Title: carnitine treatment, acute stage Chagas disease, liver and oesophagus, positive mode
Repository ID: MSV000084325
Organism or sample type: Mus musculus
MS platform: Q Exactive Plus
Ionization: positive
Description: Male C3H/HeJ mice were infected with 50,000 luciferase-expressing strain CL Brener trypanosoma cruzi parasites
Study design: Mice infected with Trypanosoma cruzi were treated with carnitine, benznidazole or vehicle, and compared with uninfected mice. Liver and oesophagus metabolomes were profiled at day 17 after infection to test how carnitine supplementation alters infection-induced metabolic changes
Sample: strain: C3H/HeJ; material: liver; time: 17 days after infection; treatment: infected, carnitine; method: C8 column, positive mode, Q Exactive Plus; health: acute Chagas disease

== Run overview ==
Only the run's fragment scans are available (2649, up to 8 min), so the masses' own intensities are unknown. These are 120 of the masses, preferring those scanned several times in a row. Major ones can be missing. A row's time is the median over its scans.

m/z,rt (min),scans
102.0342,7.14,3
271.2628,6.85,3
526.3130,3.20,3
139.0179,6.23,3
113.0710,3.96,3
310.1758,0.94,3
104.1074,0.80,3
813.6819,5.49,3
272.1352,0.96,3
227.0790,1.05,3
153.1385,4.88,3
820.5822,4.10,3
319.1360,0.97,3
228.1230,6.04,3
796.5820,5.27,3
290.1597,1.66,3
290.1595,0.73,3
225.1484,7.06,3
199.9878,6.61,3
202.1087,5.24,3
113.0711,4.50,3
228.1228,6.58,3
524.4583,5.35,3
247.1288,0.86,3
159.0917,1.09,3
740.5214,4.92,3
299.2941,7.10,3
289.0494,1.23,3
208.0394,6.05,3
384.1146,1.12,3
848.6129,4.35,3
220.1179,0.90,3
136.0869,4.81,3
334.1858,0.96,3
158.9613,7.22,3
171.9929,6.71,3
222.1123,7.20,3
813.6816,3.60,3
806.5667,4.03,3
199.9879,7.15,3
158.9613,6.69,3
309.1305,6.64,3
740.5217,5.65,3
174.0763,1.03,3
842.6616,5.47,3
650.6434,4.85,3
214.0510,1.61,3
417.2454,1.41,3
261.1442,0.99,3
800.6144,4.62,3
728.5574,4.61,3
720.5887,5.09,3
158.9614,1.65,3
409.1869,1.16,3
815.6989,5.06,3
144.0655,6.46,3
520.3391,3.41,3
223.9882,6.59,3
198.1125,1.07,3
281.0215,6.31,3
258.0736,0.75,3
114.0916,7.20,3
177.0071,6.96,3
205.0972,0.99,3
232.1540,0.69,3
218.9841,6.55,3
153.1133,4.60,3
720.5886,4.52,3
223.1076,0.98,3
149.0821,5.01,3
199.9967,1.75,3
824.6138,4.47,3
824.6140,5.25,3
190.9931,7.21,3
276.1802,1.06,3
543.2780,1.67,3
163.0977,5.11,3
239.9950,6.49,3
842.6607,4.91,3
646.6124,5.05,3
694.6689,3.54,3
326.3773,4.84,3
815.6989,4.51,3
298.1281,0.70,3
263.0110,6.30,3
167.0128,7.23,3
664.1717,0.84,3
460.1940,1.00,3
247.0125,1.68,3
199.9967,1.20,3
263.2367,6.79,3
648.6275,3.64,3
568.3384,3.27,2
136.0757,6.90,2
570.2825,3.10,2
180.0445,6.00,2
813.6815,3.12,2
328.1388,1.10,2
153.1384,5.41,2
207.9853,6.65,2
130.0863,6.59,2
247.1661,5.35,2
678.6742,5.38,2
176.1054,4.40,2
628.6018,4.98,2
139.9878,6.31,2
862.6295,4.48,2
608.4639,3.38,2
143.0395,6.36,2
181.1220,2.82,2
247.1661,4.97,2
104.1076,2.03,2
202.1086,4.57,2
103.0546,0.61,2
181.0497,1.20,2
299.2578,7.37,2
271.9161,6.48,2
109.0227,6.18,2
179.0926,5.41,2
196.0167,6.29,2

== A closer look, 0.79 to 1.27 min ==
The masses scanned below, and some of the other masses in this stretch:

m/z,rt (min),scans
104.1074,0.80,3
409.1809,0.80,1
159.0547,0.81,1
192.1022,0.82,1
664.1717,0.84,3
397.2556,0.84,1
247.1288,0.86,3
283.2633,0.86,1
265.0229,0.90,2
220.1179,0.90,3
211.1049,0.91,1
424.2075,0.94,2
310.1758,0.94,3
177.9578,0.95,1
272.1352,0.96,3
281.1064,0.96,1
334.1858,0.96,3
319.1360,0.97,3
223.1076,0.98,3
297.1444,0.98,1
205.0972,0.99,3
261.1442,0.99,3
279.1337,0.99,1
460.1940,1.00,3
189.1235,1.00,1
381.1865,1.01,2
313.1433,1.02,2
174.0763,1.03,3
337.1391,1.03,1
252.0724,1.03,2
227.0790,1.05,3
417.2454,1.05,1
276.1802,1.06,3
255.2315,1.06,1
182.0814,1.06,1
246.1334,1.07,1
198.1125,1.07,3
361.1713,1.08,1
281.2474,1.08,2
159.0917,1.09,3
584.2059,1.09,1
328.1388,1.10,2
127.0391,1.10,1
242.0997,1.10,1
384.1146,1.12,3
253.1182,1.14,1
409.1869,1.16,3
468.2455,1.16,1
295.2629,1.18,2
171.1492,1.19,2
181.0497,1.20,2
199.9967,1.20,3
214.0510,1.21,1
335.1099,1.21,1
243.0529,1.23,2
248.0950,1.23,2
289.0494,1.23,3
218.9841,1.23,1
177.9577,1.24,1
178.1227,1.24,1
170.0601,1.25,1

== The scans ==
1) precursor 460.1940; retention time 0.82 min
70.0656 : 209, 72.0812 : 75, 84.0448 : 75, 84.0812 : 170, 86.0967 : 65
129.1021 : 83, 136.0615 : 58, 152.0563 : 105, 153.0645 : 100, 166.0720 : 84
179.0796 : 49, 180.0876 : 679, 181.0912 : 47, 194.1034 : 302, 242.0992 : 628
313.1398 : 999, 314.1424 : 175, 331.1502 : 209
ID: Likely 5-methyltetrahydrofolic acid, CN1c2c(nc(N)[nH]c2=O)NCC1CNc1ccc(C(=O)NC(CCC(=O)O)C(=O)O)cc1 (C20H25N7O6, [M+H]+).
Structure candidates for C20H25N7O6 [M+H]+, most likely first: 5-methyltetrahydrofolic acid, CN1c2c(nc(N)[nH]c2=O)NCC1CNc1ccc(C(=O)NC(CCC(=O)O)C(=O)O)cc1 0.74; Nc1nc2c(c(=O)[nH]1)NC(CCNc1ccc(C(=O)NC(CCC(=O)O)C(=O)O)cc1)CN2 0.06; NC1NC(=O)C2=C(NCC3CN(c4ccc(C(=O)NC(CCC(=O)O)C(=O)O)cc4)CN23)N1 0.06; Cn1c(N)nc(=O)c2c1NCC(CNc1ccc(C(=O)NC(CCC(=O)O)C(=O)O)cc1)N2 0.04; not listed 0.10
Peak assignments: 70.0656 C4H8N+; 72.0812 C4H10N+; 84.0448 C4H6NO+; 84.0812 C5H10N+; 86.0967 C5H12N+; 129.1021 C6H13N2O+; 242.0992 C7H12N7O3+; 331.1502 C15H19N6O3+

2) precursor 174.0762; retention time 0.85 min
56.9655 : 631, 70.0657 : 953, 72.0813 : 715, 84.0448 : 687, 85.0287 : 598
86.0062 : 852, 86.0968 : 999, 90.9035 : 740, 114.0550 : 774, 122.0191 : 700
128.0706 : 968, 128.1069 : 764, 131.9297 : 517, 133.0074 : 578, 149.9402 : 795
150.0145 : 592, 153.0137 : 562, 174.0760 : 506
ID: The ion is C7H12NO4+. A better scan would help confirm this.

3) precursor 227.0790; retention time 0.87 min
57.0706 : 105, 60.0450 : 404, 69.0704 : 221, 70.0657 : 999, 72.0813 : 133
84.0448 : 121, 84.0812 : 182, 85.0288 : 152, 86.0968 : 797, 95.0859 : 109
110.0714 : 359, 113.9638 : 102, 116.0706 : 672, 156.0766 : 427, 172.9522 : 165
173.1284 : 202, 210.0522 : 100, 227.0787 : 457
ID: Tentatively Tryptophan, NC(Cc1c[nH]c2ccccc12)C(=O)O (C11H12N2O2, [M+Na]+). This ion alone may not settle the call.
Peak assignments: 57.0706 C4H9+; 60.0450 C2H6NO+; 69.0704 C5H9+; 70.0657 C4H8N+; 84.0448 C4H6NO+; 84.0812 C5H10N+; 85.0288 C4H5O2+; 95.0859 C7H11+; 116.0706 C5H10NO2+; 210.0522 C11H9NNaO2+; 227.0787 C11H12N2NaO2+ precursor

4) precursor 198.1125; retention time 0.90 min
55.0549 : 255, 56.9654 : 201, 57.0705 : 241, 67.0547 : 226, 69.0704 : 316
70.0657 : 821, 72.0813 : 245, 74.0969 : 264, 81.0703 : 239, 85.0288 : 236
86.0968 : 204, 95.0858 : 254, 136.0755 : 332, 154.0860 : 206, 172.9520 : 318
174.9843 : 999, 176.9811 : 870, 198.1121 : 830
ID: The ion is C10H16NO3+.
Structure candidates for C10H12O3 [M+NH4]+, most likely first: Coniferyl alcohol, COc1cc(C=CCO)ccc1O 0.11; not listed 0.89
Peak assignments: 55.0549 C4H7+; 57.0705 C4H9+; 67.0547 C5H7+; 69.0704 C5H9+; 70.0657 C4H8N+; 72.0813 C4H10N+; 74.0969 C4H12N+; 81.0703 C6H9+; 85.0288 C4H5O2+; 86.0968 C5H12N+; 95.0858 C7H11+; 136.0755 C8H10NO+; 154.0860 C8H12NO2+; 198.1121 C10H16NO3+ precursor

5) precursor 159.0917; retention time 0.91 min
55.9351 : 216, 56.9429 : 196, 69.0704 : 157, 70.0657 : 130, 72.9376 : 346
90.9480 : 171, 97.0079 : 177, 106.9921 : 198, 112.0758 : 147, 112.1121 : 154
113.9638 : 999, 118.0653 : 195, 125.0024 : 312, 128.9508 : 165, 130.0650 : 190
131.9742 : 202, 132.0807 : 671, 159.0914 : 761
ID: Tentative composition C10H11N2+. A better scan would help confirm this. Much of the strong signal is not assigned to this ion.

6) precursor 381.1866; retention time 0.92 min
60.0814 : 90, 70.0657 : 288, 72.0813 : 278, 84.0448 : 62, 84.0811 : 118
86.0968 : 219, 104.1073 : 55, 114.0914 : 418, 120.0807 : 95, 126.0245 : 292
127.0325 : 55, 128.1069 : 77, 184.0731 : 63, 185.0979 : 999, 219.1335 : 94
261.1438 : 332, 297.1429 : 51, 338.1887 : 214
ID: Tentative composition C15H29N2O9+. The call may need more than this one scan.
Peak assignments: 60.0814 C3H10N+; 70.0657 C4H8N+; 72.0813 C4H10N+; 84.0448 C4H6NO+; 84.0811 C5H10N+; 86.0968 C5H12N+; 104.1073 C5H14NO+; 114.0914 C6H12NO+; 120.0807 C8H10N+; 128.1069 C7H14NO+; 219.1335 C9H19N2O4+; 261.1438 C11H21N2O5+

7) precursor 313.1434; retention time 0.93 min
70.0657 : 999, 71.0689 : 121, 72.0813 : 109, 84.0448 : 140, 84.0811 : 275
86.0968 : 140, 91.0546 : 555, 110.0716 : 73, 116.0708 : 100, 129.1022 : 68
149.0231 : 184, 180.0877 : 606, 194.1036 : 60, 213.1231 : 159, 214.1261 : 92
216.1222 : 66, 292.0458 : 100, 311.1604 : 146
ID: Low-mass fragments fit 116.0708 C5H10NO2+, 91.0546 C7H7+, 86.0968 C5H12N+, 84.0811 C5H10N+, 84.0448 C4H6NO+, 72.0813 C4H10N+, 70.0657 C4H8N+. Possible markers: 91.0546 (benzyl or tropylium), 84.0811 (lysine or pipecolate immonium), 70.0657 (proline immonium). Formula: undetermined. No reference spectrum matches.

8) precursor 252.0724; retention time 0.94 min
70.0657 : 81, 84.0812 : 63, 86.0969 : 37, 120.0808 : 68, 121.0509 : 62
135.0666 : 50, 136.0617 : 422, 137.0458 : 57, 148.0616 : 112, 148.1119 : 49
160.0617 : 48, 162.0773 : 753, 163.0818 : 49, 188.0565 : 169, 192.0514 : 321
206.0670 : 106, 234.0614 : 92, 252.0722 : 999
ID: The ion is C9H10N5O4+. Likely class: Carboxylic acids and derivatives.
Peak assignments: 121.0509 C5H5N4+; 135.0666 C6H7N4+; 136.0617 C5H6N5+; 137.0458 C5H5N4O+; 162.0773 C7H8N5+; 188.0565 C8H6N5O+; 192.0514 C7H6N5O2+; 206.0670 C8H8N5O2+; 234.0614 C9H8N5O3+; 252.0722 C9H10N5O4+ precursor

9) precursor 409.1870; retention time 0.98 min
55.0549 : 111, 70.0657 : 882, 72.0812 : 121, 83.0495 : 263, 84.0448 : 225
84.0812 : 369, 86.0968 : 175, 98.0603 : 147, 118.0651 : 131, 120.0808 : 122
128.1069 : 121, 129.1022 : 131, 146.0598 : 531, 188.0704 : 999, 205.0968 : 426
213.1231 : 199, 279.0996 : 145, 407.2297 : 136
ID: Tentative composition C22H25N4O4+.
Peak assignments: 55.0549 C4H7+; 70.0657 C4H8N+; 72.0812 C4H10N+; 83.0495 C5H7O+; 84.0448 C4H6NO+; 84.0812 C5H10N+; 86.0968 C5H12N+; 98.0603 C5H8NO+; 118.0651 C8H8N+; 120.0808 C8H10N+; 128.1069 C7H14NO+; 129.1022 C6H13N2O+; 146.0598 C9H8NO+; 188.0704 C11H10NO2+; 205.0968 C11H13N2O2+; 213.1231 C10H17N2O3+; 279.0996 C16H13N3O2+•

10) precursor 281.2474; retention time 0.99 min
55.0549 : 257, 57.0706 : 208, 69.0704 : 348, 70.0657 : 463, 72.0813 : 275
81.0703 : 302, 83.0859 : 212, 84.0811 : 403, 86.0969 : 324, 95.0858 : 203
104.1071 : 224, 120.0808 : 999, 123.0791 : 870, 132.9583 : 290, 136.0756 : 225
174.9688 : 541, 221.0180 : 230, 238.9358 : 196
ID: Low-mass fragments fit 95.0858 C7H11+, 83.0859 C6H11+, 81.0703 C6H9+, 72.0813 C4H10N+, 70.0657 C4H8N+, 69.0704 C5H9+, 57.0706 C4H9+, 55.0549 C4H7+. Possible markers: 70.0657 (proline immonium). Formula: undetermined. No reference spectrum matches.

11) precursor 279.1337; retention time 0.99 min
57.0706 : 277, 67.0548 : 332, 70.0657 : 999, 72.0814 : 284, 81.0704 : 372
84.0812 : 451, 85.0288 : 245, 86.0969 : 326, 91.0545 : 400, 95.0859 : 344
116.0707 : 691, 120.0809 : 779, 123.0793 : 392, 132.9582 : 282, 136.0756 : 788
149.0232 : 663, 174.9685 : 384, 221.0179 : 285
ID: [M+H]+ of C14H18N2O4; a weak lead is tyrosyl-proline, NC(Cc1ccc(O)cc1)C(=O)N1CCCC1C(=O)O or something close to it.
Structure candidates for C14H18N2O4 [M+H]+, most likely first: tyrosyl-proline, NC(Cc1ccc(O)cc1)C(=O)N1CCCC1C(=O)O 0.47; not listed 0.53
Peak assignments: 57.0706 C4H9+; 67.0548 C5H7+; 70.0657 C4H8N+; 72.0814 C4H10N+; 81.0704 C6H9+; 84.0812 C5H10N+; 85.0288 C4H5O2+; 86.0969 C5H12N+; 91.0545 C7H7+; 95.0859 C7H11+; 116.0707 C5H10NO2+; 120.0809 C8H10N+; 136.0756 C8H10NO+; 149.0232 C8H5O3+

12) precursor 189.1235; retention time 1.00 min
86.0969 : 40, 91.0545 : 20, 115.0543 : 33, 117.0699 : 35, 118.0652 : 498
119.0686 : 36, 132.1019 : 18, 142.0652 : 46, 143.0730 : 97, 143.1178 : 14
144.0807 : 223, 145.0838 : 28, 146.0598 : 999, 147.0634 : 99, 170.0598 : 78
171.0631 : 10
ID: Likely formula C8H16N2O3 ([M+H]+, ion C8H17N2O3+). Much of the strong signal is not assigned to this ion.

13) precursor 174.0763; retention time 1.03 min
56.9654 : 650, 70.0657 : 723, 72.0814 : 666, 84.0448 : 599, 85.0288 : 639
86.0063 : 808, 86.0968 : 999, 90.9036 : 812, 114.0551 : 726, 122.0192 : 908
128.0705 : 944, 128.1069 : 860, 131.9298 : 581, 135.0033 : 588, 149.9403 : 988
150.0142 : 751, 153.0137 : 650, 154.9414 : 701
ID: Tentative composition C7H12NO4+. A better scan would help confirm this. Much of the strong signal is not assigned to this ion.

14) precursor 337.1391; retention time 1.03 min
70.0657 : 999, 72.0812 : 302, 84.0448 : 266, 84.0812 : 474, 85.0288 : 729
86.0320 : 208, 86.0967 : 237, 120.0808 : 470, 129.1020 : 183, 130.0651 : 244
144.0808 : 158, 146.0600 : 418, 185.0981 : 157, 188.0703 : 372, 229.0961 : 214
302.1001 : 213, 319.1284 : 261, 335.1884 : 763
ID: Tentative composition C16H21N2O6+.
Peak assignments: 70.0657 C4H8N+; 72.0812 C4H10N+; 84.0448 C4H6NO+; 84.0812 C5H10N+; 85.0288 C4H5O2+; 86.0967 C5H12N+; 120.0808 C8H10N+; 129.1020 C6H13N2O+; 130.0651 C9H8N+; 144.0808 C10H10N+; 146.0600 C9H8NO+; 188.0703 C11H10NO2+; 229.0961 C13H13N2O2+; 319.1284 C16H19N2O5+

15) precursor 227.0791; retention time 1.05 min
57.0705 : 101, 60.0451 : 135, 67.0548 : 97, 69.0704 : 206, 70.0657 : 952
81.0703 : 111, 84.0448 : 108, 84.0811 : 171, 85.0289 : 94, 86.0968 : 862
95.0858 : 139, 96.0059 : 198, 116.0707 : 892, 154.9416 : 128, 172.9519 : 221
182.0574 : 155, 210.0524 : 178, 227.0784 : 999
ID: Elutes with scan 12, and the two masses fit one molecule, C8H16N2O3, as [M+H]+ there and [M+K]+ here. From this scan alone: Tentative composition C11H12N2NaO2+. This ion alone may not settle the call.
Peak assignments: 57.0705 C4H9+; 60.0451 C2H6NO+; 67.0548 C5H7+; 69.0704 C5H9+; 70.0657 C4H8N+; 81.0703 C6H9+; 84.0448 C4H6NO+; 84.0811 C5H10N+; 85.0289 C4H5O2+; 95.0858 C7H11+; 96.0059 C2H3NNaO2+; 116.0707 C5H10NO2+; 182.0574 C10H9NNaO+; 210.0524 C11H9NNaO2+; 227.0784 C11H12N2NaO2+ precursor

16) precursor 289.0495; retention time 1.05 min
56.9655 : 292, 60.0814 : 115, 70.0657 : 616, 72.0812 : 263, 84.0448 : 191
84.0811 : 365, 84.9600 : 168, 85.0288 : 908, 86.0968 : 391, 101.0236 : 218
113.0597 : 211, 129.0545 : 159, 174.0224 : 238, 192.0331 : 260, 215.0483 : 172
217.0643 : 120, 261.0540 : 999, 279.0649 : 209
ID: Low-mass fragments fit 101.0236 C4H5O3+, 86.0968 C5H12N+, 85.0288 C4H5O2+, 84.0811 C5H10N+, 84.0448 C4H6NO+, 72.0812 C4H10N+, 70.0657 C4H8N+, 60.0814 C3H10N+. Possible markers: 86.0968 (leucine or isoleucine immonium), 85.0288 (the acylcarnitine marker), 84.0811 (lysine or pipecolate immonium). Formula candidates: C10H13N2O6S+, score 0.42. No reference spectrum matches.

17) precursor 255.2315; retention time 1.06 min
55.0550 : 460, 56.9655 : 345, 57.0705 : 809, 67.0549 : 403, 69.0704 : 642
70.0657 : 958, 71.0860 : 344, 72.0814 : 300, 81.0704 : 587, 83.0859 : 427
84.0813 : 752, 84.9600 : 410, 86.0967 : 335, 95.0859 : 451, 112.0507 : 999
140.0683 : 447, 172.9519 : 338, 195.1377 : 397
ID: Low-mass fragments fit 95.0859 C7H11+, 83.0859 C6H11+, 81.0704 C6H9+, 71.0860 C5H11+, 69.0704 C5H9+, 67.0549 C5H7+, 57.0705 C4H9+, 55.0550 C4H7+. Formula: undetermined. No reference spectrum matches.

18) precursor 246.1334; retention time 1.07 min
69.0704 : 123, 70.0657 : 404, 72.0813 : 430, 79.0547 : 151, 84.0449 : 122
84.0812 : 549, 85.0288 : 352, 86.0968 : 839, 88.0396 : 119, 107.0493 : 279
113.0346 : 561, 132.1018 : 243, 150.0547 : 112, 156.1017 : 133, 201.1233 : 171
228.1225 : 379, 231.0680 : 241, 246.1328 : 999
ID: Tentative composition C11H20NO5+. This ion alone may not settle the call.
Peak assignments: 69.0704 C5H9+; 70.0657 C4H8N+; 72.0813 C4H10N+; 79.0547 C6H7+; 84.0449 C4H6NO+; 84.0812 C5H10N+; 85.0288 C4H5O2+; 86.0968 C5H12N+; 88.0396 C3H6NO2+; 107.0493 C7H7O+; 132.1018 C6H14NO2+; 150.0547 C8H8NO2+; 156.1017 C8H14NO2+; 228.1225 C11H18NO4+; 246.1328 C11H20NO5+ precursor

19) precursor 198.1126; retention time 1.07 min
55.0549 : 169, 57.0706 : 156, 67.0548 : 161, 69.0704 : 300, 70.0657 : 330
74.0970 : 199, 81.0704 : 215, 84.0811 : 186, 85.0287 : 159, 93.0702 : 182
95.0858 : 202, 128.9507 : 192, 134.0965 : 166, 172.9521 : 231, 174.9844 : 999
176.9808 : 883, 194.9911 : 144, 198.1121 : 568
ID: The ion is C10H16NO3+.
Structure candidates for C10H12O3 [M+NH4]+, most likely first: Coniferyl alcohol, COc1cc(C=CCO)ccc1O 0.11; not listed 0.89
Peak assignments: 55.0549 C4H7+; 57.0706 C4H9+; 67.0548 C5H7+; 69.0704 C5H9+; 70.0657 C4H8N+; 74.0970 C4H12N+; 81.0704 C6H9+; 84.0811 C5H10N+; 85.0287 C4H5O2+; 93.0702 C7H9+; 95.0858 C7H11+; 134.0965 C9H12N+; 198.1121 C10H16NO3+ precursor

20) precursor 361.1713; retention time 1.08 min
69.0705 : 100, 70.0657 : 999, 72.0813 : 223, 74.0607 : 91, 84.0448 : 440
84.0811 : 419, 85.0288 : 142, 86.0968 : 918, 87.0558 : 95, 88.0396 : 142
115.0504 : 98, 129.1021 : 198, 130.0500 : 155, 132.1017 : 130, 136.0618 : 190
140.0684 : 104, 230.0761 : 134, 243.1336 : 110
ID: Likely formula C14H24N4O7 ([M+H]+, ion C14H25N4O7+).
Peak assignments: 69.0705 C5H9+; 70.0657 C4H8N+; 72.0813 C4H10N+; 74.0607 C3H8NO+; 84.0448 C4H6NO+; 84.0811 C5H10N+; 85.0288 C4H5O2+; 86.0968 C5H12N+; 87.0558 C3H7N2O+; 88.0396 C3H6NO2+; 115.0504 C4H7N2O2+; 129.1021 C6H13N2O+; 130.0500 C5H8NO3+; 132.1017 C6H14NO2+; 243.1336 C11H19N2O4+

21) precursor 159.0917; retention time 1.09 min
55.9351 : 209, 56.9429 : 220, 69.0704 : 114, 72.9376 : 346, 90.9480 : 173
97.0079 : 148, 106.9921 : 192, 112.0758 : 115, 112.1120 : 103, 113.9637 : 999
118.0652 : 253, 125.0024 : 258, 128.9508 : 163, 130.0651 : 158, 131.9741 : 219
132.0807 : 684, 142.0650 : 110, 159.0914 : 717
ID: Tentative composition C10H11N2+. A better scan would help confirm this. Much of the strong signal is not assigned to this ion.

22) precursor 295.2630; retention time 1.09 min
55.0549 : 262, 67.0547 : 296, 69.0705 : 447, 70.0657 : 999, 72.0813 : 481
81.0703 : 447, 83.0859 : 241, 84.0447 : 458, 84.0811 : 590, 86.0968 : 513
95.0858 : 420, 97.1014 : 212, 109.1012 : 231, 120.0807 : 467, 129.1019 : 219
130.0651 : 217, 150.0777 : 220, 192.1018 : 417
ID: Low-mass fragments fit 109.1012 C8H13+, 97.1014 C7H13+, 95.0858 C7H11+, 86.0968 C5H12N+, 84.0811 C5H10N+, 84.0447 C4H6NO+, 83.0859 C6H11+, 81.0703 C6H9+, 72.0813 C4H10N+, 70.0657 C4H8N+, 69.0705 C5H9+, 67.0547 C5H7+, 55.0549 C4H7+. Possible markers: 86.0968 (leucine or isoleucine immonium), 84.0811 (lysine or pipecolate immonium), 84.0447 (glutamate or glutamine fragment). Formula: undetermined. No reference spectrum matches.

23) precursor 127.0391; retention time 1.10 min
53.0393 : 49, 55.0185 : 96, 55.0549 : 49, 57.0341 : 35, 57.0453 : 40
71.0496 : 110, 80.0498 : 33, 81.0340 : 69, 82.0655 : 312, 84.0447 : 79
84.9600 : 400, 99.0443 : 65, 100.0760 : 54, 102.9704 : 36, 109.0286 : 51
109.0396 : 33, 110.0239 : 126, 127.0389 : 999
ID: Tentative composition C6H7O3+. A better scan would help confirm this.

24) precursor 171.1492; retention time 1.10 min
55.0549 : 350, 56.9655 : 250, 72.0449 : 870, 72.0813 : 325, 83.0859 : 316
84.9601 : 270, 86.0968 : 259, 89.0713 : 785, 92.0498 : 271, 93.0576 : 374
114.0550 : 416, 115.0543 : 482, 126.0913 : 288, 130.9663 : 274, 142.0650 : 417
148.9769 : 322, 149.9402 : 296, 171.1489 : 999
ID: Likely formula C9H18N2O ([M+H]+, ion C9H19N2O+).

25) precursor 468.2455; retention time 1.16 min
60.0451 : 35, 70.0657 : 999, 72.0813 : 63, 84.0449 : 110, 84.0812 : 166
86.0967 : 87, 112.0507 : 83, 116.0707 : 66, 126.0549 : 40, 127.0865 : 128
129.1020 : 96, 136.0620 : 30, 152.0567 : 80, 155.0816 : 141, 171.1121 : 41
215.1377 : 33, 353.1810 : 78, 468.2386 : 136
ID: Likely formula C21H33N5O7 ([M+H]+, ion C21H34N5O7+).
Structure candidates for C21H33N5O7 [M+H]+, most likely first: CC(O)C(NC(=O)C1CCCN1C(=O)CNC(=O)C1CCCN1)C(=O)N1CCCC1C(=O)O (in silico) 0.19; not listed 0.81
Peak assignments: 70.0657 C4H8N+; 72.0813 C4H10N+; 84.0449 C4H6NO+; 84.0812 C5H10N+; 86.0967 C5H12N+; 112.0507 C4H6N3O+; 116.0707 C5H10NO2+; 126.0549 C6H8NO2+; 127.0865 C6H11N2O+; 129.1020 C6H13N2O+; 152.0567 C5H6N5O+; 155.0816 C7H11N2O2+; 353.1810 C16H25N4O5+

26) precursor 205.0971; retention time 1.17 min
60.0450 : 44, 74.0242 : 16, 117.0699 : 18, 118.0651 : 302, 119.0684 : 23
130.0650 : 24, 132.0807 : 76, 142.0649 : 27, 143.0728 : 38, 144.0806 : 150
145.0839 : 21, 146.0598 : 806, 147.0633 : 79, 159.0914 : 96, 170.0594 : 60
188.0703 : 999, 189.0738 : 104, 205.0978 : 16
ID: This mass peaks at the same time as that of scan 3, and together they fit one molecule, C11H12N2O2, as [M+Na]+ there and [M+H]+ here. Putatively Tryptophan (C11H12N2O2, [M+H]+): NC(Cc1c[nH]c2ccccc12)C(=O)O The isomer O=C(O)CNCc1c[nH]c2ccccc12 fits about as well. Compound class: Organoheterocyclic compounds / Indoles and derivatives.
Peak assignments: 74.0242 C2H4NO2+; 117.0699 C9H9+; 118.0651 C8H8N+; 130.0650 C9H8N+; 132.0807 C9H10N+; 142.0649 C10H8N+; 144.0806 C10H10N+; 146.0598 C9H8NO+; 159.0914 C10H11N2+; 170.0594 C11H8NO+; 188.0703 C11H10NO2+; 205.0978 C11H13N2O2+ precursor

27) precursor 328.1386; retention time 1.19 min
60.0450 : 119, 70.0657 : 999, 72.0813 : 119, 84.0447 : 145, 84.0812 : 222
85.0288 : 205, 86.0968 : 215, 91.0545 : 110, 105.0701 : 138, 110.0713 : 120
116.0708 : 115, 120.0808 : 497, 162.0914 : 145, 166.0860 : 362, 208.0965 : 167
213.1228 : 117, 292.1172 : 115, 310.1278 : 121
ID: Likely formula C15H21NO7 ([M+H]+, ion C15H22NO7+).
Structure candidates for C15H21NO7 [M+H]+, most likely first: O=CC(NC(Cc1ccccc1)C(=O)O)C(O)C(O)C(O)CO 0.22; O=C(O)C(Cc1ccccc1)NC1OC(CO)C(O)C(O)C1O (in silico) 0.08; not listed 0.70
Peak assignments: 60.0450 C2H6NO+; 70.0657 C4H8N+; 72.0813 C4H10N+; 84.0447 C4H6NO+; 84.0812 C5H10N+; 85.0288 C4H5O2+; 86.0968 C5H12N+; 91.0545 C7H7+; 105.0701 C8H9+; 116.0708 C5H10NO2+; 120.0808 C8H10N+; 162.0914 C10H12NO+; 166.0860 C9H12NO2+; 208.0965 C11H14NO3+; 292.1172 C15H18NO5+; 310.1278 C15H20NO6+

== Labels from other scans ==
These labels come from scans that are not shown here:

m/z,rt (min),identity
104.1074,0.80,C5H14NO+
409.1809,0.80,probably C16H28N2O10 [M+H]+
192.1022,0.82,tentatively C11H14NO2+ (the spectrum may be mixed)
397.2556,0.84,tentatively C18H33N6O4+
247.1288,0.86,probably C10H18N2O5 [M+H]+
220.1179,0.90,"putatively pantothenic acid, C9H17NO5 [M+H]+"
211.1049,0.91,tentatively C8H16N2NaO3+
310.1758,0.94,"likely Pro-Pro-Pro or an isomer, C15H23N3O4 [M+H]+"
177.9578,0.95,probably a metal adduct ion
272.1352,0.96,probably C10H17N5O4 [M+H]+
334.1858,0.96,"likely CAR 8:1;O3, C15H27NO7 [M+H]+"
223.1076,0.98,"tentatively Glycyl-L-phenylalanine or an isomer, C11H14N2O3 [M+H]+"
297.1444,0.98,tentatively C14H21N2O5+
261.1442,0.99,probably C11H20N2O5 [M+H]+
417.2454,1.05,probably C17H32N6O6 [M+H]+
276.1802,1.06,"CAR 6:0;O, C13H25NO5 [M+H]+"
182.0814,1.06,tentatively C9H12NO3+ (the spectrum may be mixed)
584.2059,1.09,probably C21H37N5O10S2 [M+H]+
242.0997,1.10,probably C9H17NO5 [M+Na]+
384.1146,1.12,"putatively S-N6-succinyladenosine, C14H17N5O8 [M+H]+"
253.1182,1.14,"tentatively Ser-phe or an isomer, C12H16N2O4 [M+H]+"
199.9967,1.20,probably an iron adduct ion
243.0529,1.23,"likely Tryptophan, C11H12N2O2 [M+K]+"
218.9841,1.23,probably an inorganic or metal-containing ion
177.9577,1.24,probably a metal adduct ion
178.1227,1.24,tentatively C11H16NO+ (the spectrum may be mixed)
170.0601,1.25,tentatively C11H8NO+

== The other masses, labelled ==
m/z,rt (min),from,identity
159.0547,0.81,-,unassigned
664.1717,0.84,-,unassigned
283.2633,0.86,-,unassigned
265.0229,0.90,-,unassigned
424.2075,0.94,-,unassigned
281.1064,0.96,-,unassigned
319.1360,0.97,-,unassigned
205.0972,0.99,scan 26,"putatively Tryptophan or an isomer, C11H12N2O2 [M+H]+"
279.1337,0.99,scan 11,"tentatively tyrosyl-proline or an isomer, C14H18N2O4 [M+H]+"
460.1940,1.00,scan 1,"likely 5-methyltetrahydrofolic acid, C20H25N7O6 [M+H]+"
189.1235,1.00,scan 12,probably C8H16N2O3 [M+H]+ (the spectrum may be mixed)
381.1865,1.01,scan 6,tentatively C15H29N2O9+
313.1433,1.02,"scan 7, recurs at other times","unassigned (perhaps background, or a peak's tail)"
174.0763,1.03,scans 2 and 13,probably C7H12NO4+
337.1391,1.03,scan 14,tentatively C16H21N2O6+
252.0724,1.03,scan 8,C9H10N5O4+
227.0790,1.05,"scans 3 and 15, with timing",probably [M+Na]+ of the molecule that gives 205.0972 (putatively Tryptophan or an isomer)
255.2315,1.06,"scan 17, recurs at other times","unassigned (perhaps background, or a peak's tail)"
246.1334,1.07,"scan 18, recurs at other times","tentatively C11H20NO5+ (perhaps background, or a peak's tail)"
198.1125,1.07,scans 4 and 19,C10H16NO3+
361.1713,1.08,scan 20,probably C14H24N4O7 [M+H]+
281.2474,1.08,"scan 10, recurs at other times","unassigned (perhaps background, or a peak's tail)"
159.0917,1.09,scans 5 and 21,tentatively C10H11N2+ (the spectrum may be mixed)
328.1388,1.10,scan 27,probably C15H21NO7 [M+H]+
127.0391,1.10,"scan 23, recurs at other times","tentatively C6H7O3+ (perhaps background, or a peak's tail)"
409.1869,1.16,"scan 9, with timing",probably [2M+H]+ of the molecule that gives 243.0529 (likely Tryptophan)
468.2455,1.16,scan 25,probably C21H33N5O7 [M+H]+
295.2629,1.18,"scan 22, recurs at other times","unassigned (perhaps background, or a peak's tail)"
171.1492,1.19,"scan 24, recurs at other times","probably C9H18N2O [M+H]+ (perhaps background, or a peak's tail)"
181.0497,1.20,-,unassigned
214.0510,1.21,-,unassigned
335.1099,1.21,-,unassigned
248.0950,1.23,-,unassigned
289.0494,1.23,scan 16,unassigned

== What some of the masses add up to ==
- At 0.99 min, 2 masses probably come from one molecule, putatively Tryptophan or an isomer (C11H12N2O2): 205.0972 [M+H]+ and 227.0790 [M+Na]+.
- At 1.23 min, 2 masses probably come from one molecule, likely Tryptophan (C11H12N2O2): 243.0529 [M+K]+ and 409.1869 [2M+H]+.